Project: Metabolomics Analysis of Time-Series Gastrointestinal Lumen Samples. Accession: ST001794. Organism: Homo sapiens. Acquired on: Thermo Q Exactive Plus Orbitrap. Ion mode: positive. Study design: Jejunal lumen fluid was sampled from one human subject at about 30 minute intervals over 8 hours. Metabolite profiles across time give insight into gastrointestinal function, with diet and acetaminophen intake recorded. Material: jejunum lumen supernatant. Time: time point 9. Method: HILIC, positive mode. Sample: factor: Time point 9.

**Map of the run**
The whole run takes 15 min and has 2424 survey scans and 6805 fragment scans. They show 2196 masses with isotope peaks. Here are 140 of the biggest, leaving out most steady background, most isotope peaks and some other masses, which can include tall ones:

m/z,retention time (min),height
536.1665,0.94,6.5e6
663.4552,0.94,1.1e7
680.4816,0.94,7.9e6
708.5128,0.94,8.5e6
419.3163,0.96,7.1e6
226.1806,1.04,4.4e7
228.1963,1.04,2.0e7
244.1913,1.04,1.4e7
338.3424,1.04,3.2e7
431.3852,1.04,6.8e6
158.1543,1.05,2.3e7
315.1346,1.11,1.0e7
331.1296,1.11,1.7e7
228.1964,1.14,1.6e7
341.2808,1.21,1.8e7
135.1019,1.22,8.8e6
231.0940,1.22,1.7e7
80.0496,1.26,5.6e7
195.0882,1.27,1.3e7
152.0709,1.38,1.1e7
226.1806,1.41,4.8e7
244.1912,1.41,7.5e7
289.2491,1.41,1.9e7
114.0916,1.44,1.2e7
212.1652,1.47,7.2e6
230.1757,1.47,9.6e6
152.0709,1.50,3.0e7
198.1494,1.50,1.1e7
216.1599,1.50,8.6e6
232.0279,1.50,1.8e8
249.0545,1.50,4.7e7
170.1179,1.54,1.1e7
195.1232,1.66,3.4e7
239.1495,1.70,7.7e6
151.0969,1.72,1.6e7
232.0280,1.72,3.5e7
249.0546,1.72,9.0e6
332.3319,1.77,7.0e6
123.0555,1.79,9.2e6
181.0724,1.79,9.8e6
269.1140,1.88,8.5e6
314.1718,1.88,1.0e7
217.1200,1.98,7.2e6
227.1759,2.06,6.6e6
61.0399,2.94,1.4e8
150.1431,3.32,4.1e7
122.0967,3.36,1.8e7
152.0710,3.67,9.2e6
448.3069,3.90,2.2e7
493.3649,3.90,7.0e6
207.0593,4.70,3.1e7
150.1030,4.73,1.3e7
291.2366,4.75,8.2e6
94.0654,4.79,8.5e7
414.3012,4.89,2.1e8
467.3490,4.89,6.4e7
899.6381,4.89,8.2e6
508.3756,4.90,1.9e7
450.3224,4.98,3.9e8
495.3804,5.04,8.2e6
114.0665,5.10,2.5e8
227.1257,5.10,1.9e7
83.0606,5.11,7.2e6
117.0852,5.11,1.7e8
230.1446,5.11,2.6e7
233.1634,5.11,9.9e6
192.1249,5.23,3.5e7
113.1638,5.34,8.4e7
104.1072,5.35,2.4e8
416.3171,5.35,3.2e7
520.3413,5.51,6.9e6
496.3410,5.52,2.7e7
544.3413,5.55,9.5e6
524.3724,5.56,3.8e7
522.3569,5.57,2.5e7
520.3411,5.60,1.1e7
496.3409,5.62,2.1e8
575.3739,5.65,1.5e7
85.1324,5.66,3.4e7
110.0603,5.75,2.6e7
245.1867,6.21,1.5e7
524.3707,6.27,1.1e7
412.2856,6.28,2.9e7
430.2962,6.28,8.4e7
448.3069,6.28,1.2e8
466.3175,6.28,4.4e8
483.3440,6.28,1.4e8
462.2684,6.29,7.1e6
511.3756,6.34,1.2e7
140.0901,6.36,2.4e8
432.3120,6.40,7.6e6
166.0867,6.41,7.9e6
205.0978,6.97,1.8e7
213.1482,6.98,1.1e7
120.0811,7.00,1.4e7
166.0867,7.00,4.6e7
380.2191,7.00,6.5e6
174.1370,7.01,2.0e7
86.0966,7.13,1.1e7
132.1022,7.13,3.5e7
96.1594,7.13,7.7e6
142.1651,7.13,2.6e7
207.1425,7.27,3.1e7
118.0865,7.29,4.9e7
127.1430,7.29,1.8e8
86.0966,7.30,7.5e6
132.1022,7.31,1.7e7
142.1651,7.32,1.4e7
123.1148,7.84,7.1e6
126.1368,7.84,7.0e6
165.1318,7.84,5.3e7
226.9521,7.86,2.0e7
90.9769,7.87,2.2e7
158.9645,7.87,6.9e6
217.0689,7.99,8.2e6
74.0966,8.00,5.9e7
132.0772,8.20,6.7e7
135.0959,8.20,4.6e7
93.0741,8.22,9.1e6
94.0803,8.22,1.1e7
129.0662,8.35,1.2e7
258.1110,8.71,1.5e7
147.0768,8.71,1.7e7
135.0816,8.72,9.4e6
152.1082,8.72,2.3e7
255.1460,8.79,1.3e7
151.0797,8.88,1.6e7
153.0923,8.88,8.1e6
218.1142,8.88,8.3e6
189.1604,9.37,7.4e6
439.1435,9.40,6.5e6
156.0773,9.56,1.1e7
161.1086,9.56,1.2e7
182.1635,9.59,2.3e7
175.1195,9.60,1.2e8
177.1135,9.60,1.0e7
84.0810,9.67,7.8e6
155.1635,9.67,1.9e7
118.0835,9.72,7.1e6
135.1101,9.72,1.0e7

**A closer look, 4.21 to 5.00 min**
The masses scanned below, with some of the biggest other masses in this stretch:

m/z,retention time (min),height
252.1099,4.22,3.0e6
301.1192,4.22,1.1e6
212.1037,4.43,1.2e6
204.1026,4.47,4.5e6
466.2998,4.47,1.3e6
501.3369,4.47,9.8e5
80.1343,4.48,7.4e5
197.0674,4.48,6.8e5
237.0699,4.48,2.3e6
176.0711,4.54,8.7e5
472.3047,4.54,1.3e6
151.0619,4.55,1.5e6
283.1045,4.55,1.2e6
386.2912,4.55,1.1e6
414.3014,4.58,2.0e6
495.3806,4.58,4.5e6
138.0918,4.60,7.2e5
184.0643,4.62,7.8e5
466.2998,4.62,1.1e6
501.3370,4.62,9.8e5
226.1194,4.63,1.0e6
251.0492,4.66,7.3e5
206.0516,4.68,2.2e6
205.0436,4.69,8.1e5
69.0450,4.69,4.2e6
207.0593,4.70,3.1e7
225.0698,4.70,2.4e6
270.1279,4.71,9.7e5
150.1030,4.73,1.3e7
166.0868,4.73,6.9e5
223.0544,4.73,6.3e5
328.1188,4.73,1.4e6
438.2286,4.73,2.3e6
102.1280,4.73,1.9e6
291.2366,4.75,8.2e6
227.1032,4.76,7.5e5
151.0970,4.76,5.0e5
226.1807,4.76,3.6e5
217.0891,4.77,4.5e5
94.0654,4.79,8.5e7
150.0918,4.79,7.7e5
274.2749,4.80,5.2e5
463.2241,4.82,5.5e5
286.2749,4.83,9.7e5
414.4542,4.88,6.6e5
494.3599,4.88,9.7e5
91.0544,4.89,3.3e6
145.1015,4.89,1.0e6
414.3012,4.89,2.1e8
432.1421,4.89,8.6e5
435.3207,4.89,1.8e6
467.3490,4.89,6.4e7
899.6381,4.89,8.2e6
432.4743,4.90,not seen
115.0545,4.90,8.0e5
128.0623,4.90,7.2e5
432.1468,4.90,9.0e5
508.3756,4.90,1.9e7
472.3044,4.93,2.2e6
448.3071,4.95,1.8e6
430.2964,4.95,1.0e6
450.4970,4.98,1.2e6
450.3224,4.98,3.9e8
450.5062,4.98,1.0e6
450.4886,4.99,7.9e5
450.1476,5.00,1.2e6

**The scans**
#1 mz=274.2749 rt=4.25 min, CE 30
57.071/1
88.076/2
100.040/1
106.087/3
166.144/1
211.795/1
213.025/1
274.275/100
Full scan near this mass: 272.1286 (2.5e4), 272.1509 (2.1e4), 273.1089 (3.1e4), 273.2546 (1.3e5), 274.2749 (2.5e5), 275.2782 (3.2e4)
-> The ion is C16H36NO2+. (p = 1.00).
Peak formulas, by exact mass:
274.275 C16H36NO2+ precursor
106.087 C4H12NO2+
88.076 C4H10NO+
57.071 C4H9+

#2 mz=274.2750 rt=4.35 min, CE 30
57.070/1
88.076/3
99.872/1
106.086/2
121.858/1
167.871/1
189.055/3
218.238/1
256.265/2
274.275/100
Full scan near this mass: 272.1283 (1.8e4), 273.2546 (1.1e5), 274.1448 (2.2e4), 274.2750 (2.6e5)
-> [M+H]+ of C16H35NO2; a weak lead is Lauryldiethanolamine, CCCCCCCCCCCCN(CCO)CCO or something close to it. (p = 0.56).
Peak formulas, by exact mass:
274.275 C16H36NO2+ precursor
256.265 C16H34NO+ loss of H2O
106.086 C4H12NO2+
88.076 C4H10NO+
57.070 C4H9+

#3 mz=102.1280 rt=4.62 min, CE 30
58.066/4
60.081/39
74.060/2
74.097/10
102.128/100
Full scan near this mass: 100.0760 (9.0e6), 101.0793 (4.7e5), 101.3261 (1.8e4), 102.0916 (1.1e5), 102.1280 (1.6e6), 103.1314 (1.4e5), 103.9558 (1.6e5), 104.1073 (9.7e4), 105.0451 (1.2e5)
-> The ion is C6H16N+. (p = 1.00).
Peak formulas, by exact mass:
102.128 C6H16N+ precursor
74.097 C4H12N+ loss of C2H4
60.081 C3H10N+ loss of C3H6
58.066 C3H8N+ loss of C3H8

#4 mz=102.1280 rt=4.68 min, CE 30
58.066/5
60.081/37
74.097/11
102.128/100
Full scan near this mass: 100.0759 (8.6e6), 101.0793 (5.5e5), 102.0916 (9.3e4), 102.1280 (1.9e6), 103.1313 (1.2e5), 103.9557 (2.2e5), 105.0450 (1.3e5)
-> The ion is C6H16N+. (p = 1.00).
Peak formulas, by exact mass:
102.128 C6H16N+ precursor
74.097 C4H12N+ loss of C2H4
60.081 C3H10N+ loss of C3H6
58.066 C3H8N+ loss of C3H8

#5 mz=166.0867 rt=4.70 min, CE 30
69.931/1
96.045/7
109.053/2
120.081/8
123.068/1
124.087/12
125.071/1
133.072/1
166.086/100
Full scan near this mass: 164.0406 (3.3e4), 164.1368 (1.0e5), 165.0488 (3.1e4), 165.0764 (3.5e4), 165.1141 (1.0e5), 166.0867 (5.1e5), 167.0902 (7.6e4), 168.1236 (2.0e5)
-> The ion is C9H12NO2+. (p = 0.98).
Peak formulas, by exact mass:
166.086 C9H12NO2+ precursor
120.081 C8H10N+ loss of CH2O2
109.053 C6H7NO+•
96.045 C5H6NO+ loss of C4H6O

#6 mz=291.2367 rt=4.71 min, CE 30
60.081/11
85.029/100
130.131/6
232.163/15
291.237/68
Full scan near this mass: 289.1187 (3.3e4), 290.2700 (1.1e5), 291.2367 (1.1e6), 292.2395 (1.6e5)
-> Precursor loses C3H9N to 232.163. Low-mass fragments fit 85.029 C4H5O2+, 60.081 C3H10N+.

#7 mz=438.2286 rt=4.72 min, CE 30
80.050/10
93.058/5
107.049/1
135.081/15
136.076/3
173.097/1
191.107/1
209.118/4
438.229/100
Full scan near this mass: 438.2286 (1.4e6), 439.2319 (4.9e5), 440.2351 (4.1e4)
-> The ion is C26H32NO5+. (p = 0.97).
Peak formulas, by exact mass:
438.229 C26H32NO5+ precursor
209.118 C12H17O3+
191.107 C12H15O2+
173.097 C12H13O+
136.076 C8H10NO+
135.081 C9H11O+
107.049 C7H7O+
93.058 C6H7N+•
80.050 C5H6N+

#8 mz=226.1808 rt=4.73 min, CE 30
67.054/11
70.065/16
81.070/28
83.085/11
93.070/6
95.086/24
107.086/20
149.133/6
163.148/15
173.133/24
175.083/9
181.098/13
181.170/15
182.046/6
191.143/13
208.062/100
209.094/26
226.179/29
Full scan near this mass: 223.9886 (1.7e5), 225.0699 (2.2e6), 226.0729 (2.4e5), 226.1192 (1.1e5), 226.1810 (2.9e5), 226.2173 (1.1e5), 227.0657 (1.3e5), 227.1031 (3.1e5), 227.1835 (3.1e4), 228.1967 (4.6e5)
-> Tentative composition C13H24NO2+. (p = 0.56) The spectrum may be mixed.
Peak formulas, by exact mass:
226.179 C13H24NO2+ precursor
191.143 C13H19O+ loss of H2O + NH3
173.133 C13H17+ loss of 2 H2O + NH3
163.148 C12H19+ loss of CH5NO2
149.133 C11H17+ loss of C2H7NO2
107.086 C8H11+
95.086 C7H11+
93.070 C7H9+
83.085 C6H11+
81.070 C6H9+
70.065 C4H8N+
67.054 C5H7+

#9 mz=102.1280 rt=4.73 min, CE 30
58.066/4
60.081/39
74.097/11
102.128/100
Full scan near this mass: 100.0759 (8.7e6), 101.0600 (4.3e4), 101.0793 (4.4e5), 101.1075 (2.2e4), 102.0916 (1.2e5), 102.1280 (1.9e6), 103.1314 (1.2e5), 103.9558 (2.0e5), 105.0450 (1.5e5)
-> The ion is C6H16N+. (p = 1.00).
Peak formulas, by exact mass:
102.128 C6H16N+ precursor
74.097 C4H12N+ loss of C2H4
60.081 C3H10N+ loss of C3H6
58.066 C3H8N+ loss of C3H8

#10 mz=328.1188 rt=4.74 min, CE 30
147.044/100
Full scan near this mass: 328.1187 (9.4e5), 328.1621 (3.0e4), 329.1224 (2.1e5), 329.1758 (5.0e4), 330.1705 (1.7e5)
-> The ion is C18H18NO5+. (p = 0.99).
Peak formulas, by exact mass:
147.044 C9H7O2+

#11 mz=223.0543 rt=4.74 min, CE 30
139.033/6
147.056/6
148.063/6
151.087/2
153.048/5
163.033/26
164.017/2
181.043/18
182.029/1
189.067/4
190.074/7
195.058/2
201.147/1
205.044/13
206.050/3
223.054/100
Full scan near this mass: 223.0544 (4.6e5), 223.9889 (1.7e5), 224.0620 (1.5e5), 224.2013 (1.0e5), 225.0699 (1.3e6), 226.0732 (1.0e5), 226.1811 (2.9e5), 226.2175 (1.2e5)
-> Likely formula C10H10N2O2S ([M+H]+, ion C10H11N2O2S+). (p = 0.92).
Structure candidates for C10H10N2O2S [M+H]+, most likely first:
N-(3-oxo-4H-1,4-benzothiazin-6-yl)acetamide, CC(=O)Nc1ccc2c(c1)NC(=O)CS2 (17%)
CC(=O)Nc1ccc2c(c1)SCC(=O)N2 (in silico) (8%)
none of these (75%)
Peak formulas, by exact mass:
223.054 C10H11N2O2S+ precursor
205.044 C10H9N2OS+ loss of H2O
195.058 C9H11N2OS+ loss of CO
190.074 C10H10N2O2+•
189.067 C10H9N2O2+ loss of H2S
181.043 C8H9N2OS+ loss of C2H2O
164.017 C8H6NOS+ loss of C2H5NO
163.033 C8H7N2S+ loss of C2H4O2
153.048 C7H9N2S+ loss of C3H2O2
151.087 C8H11N2O+ loss of C2OS
148.063 C8H8N2O+•
147.056 C8H7N2O+ loss of C2H4OS
139.033 C6H7N2S+ loss of C4H4O2

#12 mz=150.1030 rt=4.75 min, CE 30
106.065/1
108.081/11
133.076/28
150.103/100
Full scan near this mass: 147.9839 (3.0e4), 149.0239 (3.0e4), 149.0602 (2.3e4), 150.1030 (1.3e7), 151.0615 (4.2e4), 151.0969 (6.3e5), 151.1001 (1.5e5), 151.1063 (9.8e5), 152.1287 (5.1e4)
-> The ion is C8H12N3+. (p = 1.00). Likely class: Benzene and substituted derivatives.
Peak formulas, by exact mass:
150.103 C8H12N3+ precursor
133.076 C8H9N2+ loss of NH3
108.081 C7H10N+ loss of CH2N2
106.065 C7H8N+ loss of CH4N2

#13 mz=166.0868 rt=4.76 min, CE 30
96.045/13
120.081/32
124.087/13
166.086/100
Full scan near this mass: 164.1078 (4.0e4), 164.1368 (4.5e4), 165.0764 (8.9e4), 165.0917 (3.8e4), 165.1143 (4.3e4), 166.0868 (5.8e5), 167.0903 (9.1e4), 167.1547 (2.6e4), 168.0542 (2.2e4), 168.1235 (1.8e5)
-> Likely formula C9H11NO2 ([M+H]+, ion C9H12NO2+). (p = 0.95).
Structure candidates for C9H11NO2 [M+H]+, most likely first:
Phenylalanine, NC(Cc1ccccc1)C(=O)O (47%)
2,3,5,6-tetrahydro-1H-indole-2-carboxylic acid, O=C(O)C1CC2=CCCC=C2N1 (4%)
2,3,4,5-tetrahydro-1H-indole-2-carboxylic acid, O=C(O)C1CC2=C(C=CCC2)N1 (3%)
none of these (46%)
Peak formulas, by exact mass:
166.086 C9H12NO2+ precursor
120.081 C8H10N+ loss of CH2O2
96.045 C5H6NO+ loss of C4H6O

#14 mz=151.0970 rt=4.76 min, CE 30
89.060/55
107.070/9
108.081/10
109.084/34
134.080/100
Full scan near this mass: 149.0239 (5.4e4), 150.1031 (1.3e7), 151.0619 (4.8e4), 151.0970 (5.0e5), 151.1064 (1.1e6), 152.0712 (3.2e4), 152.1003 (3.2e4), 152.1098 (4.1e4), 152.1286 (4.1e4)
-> Low-mass fragments fit 108.081 C7H10N+, 89.060 C4H9O2+. The spectrum may be mixed.

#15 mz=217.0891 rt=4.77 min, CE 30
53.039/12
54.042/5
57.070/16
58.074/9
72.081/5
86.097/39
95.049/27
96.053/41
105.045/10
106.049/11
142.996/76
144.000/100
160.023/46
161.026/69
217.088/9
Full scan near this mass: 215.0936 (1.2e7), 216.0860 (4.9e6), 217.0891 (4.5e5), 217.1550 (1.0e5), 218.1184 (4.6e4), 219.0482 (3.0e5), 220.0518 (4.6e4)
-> Likely magnesium adduct ion: MgC4H16N3O4Na+. (p = 0.55)

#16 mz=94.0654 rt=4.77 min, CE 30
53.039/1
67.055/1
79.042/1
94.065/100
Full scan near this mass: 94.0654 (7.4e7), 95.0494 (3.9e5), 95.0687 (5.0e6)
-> The ion is C6H8N+. (p = 1.00). Likely class: Pyridines and derivatives.
Peak formulas, by exact mass:
94.065 C6H8N+ precursor
79.042 C5H5N+•
67.055 C5H7+ loss of HCN
53.039 C4H5+ loss of C2H3N

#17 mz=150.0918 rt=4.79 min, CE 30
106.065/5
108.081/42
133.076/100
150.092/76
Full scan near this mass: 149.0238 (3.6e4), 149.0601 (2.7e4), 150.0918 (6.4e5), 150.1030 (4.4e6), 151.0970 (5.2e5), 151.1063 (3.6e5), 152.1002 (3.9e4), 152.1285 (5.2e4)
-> Precursor loses C2H2O to 108.081. Low-mass fragments fit 108.081 C7H10N+, 106.065 C7H8N+. The spectrum may be mixed.

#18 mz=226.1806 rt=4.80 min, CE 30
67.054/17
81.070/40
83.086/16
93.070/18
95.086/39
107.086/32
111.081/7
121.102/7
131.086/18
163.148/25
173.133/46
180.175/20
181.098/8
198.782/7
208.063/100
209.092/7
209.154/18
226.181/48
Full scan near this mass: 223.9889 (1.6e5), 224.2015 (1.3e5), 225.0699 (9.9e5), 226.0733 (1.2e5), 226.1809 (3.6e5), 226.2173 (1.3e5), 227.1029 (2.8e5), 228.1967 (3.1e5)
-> Tentative composition C13H24NO2+. (p = 0.56).
Peak formulas, by exact mass:
226.181 C13H24NO2+ precursor
209.154 C13H21O2+ loss of NH3
180.175 C12H22N+ loss of CH2O2
173.133 C13H17+ loss of 2 H2O + NH3
163.148 C12H19+ loss of CH5NO2
131.086 C10H11+
121.102 C9H13+
111.081 C7H11O+
107.086 C8H11+
95.086 C7H11+
93.070 C7H9+
83.086 C6H11+
81.070 C6H9+
67.054 C5H7+

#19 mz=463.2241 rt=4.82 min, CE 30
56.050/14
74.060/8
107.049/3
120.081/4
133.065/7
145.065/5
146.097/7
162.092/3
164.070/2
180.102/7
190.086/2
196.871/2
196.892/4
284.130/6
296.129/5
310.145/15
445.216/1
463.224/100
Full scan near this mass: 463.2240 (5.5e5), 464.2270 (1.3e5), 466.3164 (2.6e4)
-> Tentative composition C27H31N2O5+. (p = 0.69).
Peak formulas, by exact mass:
463.224 C27H31N2O5+ precursor
310.145 C19H20NO3+
296.129 C18H18NO3+
190.086 C11H12NO2+
180.102 C10H14NO2+
164.070 C9H10NO2+
162.092 C10H12NO+
146.097 C10H12N+
145.065 C10H9O+
133.065 C9H9O+
120.081 C8H10N+
107.049 C7H7O+
74.060 C3H8NO+
56.050 C3H6N+

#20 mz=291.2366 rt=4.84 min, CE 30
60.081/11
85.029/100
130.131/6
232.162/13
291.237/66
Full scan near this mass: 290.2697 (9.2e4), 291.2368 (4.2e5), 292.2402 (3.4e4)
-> Precursor loses C3H9N to 232.162. Low-mass fragments fit 85.029 C4H5O2+, 60.081 C3H10N+.

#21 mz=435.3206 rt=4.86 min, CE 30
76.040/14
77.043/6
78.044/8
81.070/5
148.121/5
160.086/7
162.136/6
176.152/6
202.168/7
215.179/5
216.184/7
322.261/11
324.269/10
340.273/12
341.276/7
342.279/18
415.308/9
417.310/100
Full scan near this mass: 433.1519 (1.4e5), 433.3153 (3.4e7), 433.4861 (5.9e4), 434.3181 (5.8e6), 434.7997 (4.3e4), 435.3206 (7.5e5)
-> Precursor loses H2O to 417.310. Low-mass fragments fit 81.070 C6H9+, 76.040 C2H6NO2+. Ranked ion formulas (unconfirmed): C23H44N2NaO4+ 0.15.

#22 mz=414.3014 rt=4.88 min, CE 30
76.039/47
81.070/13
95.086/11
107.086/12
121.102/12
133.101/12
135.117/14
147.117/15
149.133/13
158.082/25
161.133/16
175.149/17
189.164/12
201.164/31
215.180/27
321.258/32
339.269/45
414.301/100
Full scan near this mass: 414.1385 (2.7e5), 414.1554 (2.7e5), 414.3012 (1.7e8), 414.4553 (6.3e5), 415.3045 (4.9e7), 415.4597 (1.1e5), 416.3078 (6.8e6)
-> The ion is C26H40NO3+. May be an in-source fragment. (p = 1.00).
Peak formulas, by exact mass:
414.301 C26H40NO3+ precursor
339.269 C24H35O+ loss of C2H5NO2
321.258 C24H33+ loss of C2H7NO3
215.180 C16H23+
201.164 C15H21+
189.164 C14H21+
175.149 C13H19+
161.133 C12H17+
158.082 C7H12NO3+
149.133 C11H17+
147.117 C11H15+
135.117 C10H15+
133.101 C10H13+
121.102 C9H13+
107.086 C8H11+
95.086 C7H11+
81.070 C6H9+
76.039 C2H6NO2+

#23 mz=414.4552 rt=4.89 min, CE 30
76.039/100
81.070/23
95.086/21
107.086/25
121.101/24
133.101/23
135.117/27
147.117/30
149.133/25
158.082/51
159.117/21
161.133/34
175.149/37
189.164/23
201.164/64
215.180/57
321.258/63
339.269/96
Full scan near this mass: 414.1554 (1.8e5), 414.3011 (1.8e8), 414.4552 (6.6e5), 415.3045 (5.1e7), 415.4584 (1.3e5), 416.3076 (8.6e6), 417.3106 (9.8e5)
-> Low-mass fragments fit 161.133 C12H17+, 159.117 C12H15+, 158.082 C7H12NO3+, 149.133 C11H17+, 147.117 C11H15+, 135.117 C10H15+, 133.101 C10H13+, 121.101 C9H13+, 107.086 C8H11+, 95.086 C7H11+, 81.070 C6H9+, 76.039 C2H6NO2+. The spectrum may be mixed.

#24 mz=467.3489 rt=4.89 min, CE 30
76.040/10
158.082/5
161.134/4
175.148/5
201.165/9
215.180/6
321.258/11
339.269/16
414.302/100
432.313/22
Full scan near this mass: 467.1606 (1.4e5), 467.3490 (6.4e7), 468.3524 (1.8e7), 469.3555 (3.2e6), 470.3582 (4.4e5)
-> Level 3: C26H43NO5 | [M+NH4]+ | Glycoursodeoxycholic acid or isomer | CC(CCC(=O)NCC(=O)O)C1CCC2C3C(O)CC4CC(O)CCC4(C)C3CCC12C.
Peak formulas, by exact mass:
432.313 C26H42NO4+ loss of H2O + NH3
414.302 C26H40NO3+ loss of 2 H2O + NH3
339.269 C24H35O+
321.258 C24H33+
215.180 C16H23+
201.165 C15H21+
175.148 C13H19+
161.134 C12H17+
158.082 C7H12NO3+
76.040 C2H6NO2+

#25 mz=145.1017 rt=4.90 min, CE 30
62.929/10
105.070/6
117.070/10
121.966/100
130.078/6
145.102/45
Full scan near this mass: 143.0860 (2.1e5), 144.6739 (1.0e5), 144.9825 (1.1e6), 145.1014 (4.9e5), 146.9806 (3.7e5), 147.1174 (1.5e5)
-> The ion is C11H13+. This scan alone may not settle the call. Much of the strong signal is not assigned to this ion. The spectrum may be mixed.

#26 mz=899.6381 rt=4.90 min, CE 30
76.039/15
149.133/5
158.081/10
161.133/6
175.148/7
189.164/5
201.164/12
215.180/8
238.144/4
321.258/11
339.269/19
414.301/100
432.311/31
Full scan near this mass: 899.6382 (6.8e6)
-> Appears at about the same time as scan 24, and together they fit one molecule, C26H43NO5, as [M+NH4]+ there and [2M+H]+ here. So this ion is probably C52H87N2O10+.
Peak formulas, by exact mass:
432.311 C26H42NO4+
414.301 C26H40NO3+
339.269 C24H35O+
321.258 C24H33+
238.144 C13H20NO3+
215.180 C16H23+
201.164 C15H21+
189.164 C14H21+
175.148 C13H19+
161.133 C12H17+
158.081 C7H12NO3+
149.133 C11H17+
76.039 C2H6NO2+

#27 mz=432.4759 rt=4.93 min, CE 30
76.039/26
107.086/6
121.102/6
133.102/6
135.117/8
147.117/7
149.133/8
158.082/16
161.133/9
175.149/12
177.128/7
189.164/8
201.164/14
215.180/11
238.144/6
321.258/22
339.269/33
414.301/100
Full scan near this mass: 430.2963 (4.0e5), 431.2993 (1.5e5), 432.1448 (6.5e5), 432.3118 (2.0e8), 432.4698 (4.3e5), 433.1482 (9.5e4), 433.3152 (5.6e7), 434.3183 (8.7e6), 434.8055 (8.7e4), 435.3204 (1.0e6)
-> Low-mass fragments fit 161.133 C12H17+, 158.082 C7H12NO3+, 149.133 C11H17+, 147.117 C11H15+, 135.117 C10H15+, 133.102 C10H13+, 121.102 C9H13+, 107.086 C8H11+, 76.039 C2H6NO2+.

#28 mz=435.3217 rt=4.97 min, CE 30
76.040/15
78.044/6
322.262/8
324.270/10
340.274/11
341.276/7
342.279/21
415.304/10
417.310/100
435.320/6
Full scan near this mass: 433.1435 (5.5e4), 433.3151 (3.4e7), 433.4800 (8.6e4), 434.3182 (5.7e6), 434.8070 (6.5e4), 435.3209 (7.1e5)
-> Precursor loses H2O to 417.310. Low-mass fragments fit 76.040 C2H6NO2+.

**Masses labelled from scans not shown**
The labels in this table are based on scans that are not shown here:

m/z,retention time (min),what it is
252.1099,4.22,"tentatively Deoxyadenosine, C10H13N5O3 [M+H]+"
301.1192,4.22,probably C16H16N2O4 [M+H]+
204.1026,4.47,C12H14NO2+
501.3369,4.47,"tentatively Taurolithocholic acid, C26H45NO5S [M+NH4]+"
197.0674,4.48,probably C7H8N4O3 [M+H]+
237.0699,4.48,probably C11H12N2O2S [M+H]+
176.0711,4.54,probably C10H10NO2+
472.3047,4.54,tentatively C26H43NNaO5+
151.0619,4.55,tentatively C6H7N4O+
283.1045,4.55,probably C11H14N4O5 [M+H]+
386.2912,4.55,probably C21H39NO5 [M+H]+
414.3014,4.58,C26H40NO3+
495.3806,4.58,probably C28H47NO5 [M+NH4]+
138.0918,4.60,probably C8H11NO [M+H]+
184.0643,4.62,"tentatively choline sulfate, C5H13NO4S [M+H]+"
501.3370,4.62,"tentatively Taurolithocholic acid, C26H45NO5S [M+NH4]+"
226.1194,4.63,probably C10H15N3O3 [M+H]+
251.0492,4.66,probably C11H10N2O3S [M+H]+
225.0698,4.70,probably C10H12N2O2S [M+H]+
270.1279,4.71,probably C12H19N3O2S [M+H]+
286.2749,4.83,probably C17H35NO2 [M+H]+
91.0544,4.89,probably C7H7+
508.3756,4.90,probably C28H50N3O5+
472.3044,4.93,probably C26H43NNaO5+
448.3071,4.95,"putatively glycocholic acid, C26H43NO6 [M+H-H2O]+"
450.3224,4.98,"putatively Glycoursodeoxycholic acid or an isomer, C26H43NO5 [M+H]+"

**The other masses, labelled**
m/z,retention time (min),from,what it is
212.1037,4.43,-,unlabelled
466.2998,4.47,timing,probably [M+H-H2O]+ of the molecule that gives 501.3369 (tentatively Taurolithocholic acid)
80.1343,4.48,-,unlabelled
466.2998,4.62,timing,probably [M+H-H2O]+ of the molecule that gives 501.3370 (tentatively Taurolithocholic acid)
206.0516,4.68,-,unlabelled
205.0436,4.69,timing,probably [M+H-H2O]+ of the molecule that gives 223.0544 (C10H10N2O2S)
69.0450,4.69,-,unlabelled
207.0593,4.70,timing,probably [M+H-H2O]+ of the molecule that gives 225.0698 (C10H12N2O2S)
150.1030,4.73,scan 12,C8H12N3+
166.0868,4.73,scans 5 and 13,probably C9H11NO2 [M+H]+
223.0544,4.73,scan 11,probably C10H10N2O2S [M+H]+
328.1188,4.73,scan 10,C18H18NO5+
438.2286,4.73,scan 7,C26H32NO5+
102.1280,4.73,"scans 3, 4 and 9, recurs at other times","C6H16N+ (perhaps background, or a peak's tail)"
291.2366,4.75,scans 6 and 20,unlabelled
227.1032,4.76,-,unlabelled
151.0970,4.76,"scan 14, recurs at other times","unlabelled (perhaps background, or a peak's tail)"
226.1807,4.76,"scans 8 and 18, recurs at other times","tentatively C13H24NO2+ (the spectrum may be mixed) (perhaps background, or a peak's tail)"
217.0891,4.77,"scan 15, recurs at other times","probably a magnesium adduct ion (perhaps background, or a peak's tail)"
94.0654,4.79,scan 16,C6H8N+
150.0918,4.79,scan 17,unlabelled
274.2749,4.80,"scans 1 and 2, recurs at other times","tentatively Lauryldiethanolamine or an isomer, C16H35NO2 [M+H]+, usually a lab contaminant (perhaps background, or a peak's tail)"
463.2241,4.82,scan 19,tentatively C27H31N2O5+
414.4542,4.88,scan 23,unlabelled
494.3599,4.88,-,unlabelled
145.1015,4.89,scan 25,probably C11H13+ (the spectrum may be mixed)
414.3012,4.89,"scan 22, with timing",probably [M+H-2H2O]+ of the molecule that gives 467.3490 (tentatively Glycoursodeoxycholic acid or an isomer)
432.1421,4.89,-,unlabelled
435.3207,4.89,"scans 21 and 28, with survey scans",probably an isotope peak of 432.3118
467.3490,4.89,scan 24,"tentatively Glycoursodeoxycholic acid or an isomer, C26H43NO5 [M+NH4]+"
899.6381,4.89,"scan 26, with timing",probably [2M+H]+ of the molecule that gives 467.3490 (tentatively Glycoursodeoxycholic acid or an isomer)
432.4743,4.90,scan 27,unlabelled
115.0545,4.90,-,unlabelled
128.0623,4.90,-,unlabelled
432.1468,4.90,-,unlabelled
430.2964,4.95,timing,probably [M+H-2H2O]+ of the molecule that gives 448.3071 (putatively glycocholic acid)
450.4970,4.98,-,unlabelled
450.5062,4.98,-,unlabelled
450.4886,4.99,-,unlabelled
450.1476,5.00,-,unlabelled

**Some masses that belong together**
- At 4.47 min, 2 masses probably come from one molecule, tentatively Taurolithocholic acid (C26H45NO5S): 501.3369 [M+NH4]+ and 466.2998 [M+H-H2O]+.
- At 4.62 min, 2 masses probably come from one molecule, tentatively Taurolithocholic acid (C26H45NO5S): 501.3370 [M+NH4]+ and 466.2998 [M+H-H2O]+.
- At 4.70 min, 2 masses probably come from one molecule, C10H12N2O2S: 225.0698 [M+H]+ and 207.0593 [M+H-H2O]+.
- At 4.73 min, 2 masses probably come from one molecule, C10H10N2O2S: 223.0544 [M+H]+ and 205.0436 [M+H-H2O]+.
- At 4.89 min, 3 masses probably come from one molecule, tentatively Glycoursodeoxycholic acid or an isomer (C26H43NO5): 467.3490 [M+NH4]+, 414.3012 [M+H-2H2O]+ and 899.6381 [2M+H]+.
- At 4.95 min, 2 masses probably come from one molecule, putatively glycocholic acid (C26H43NO6): 448.3071 [M+H-H2O]+ and 430.2964 [M+H-2H2O]+.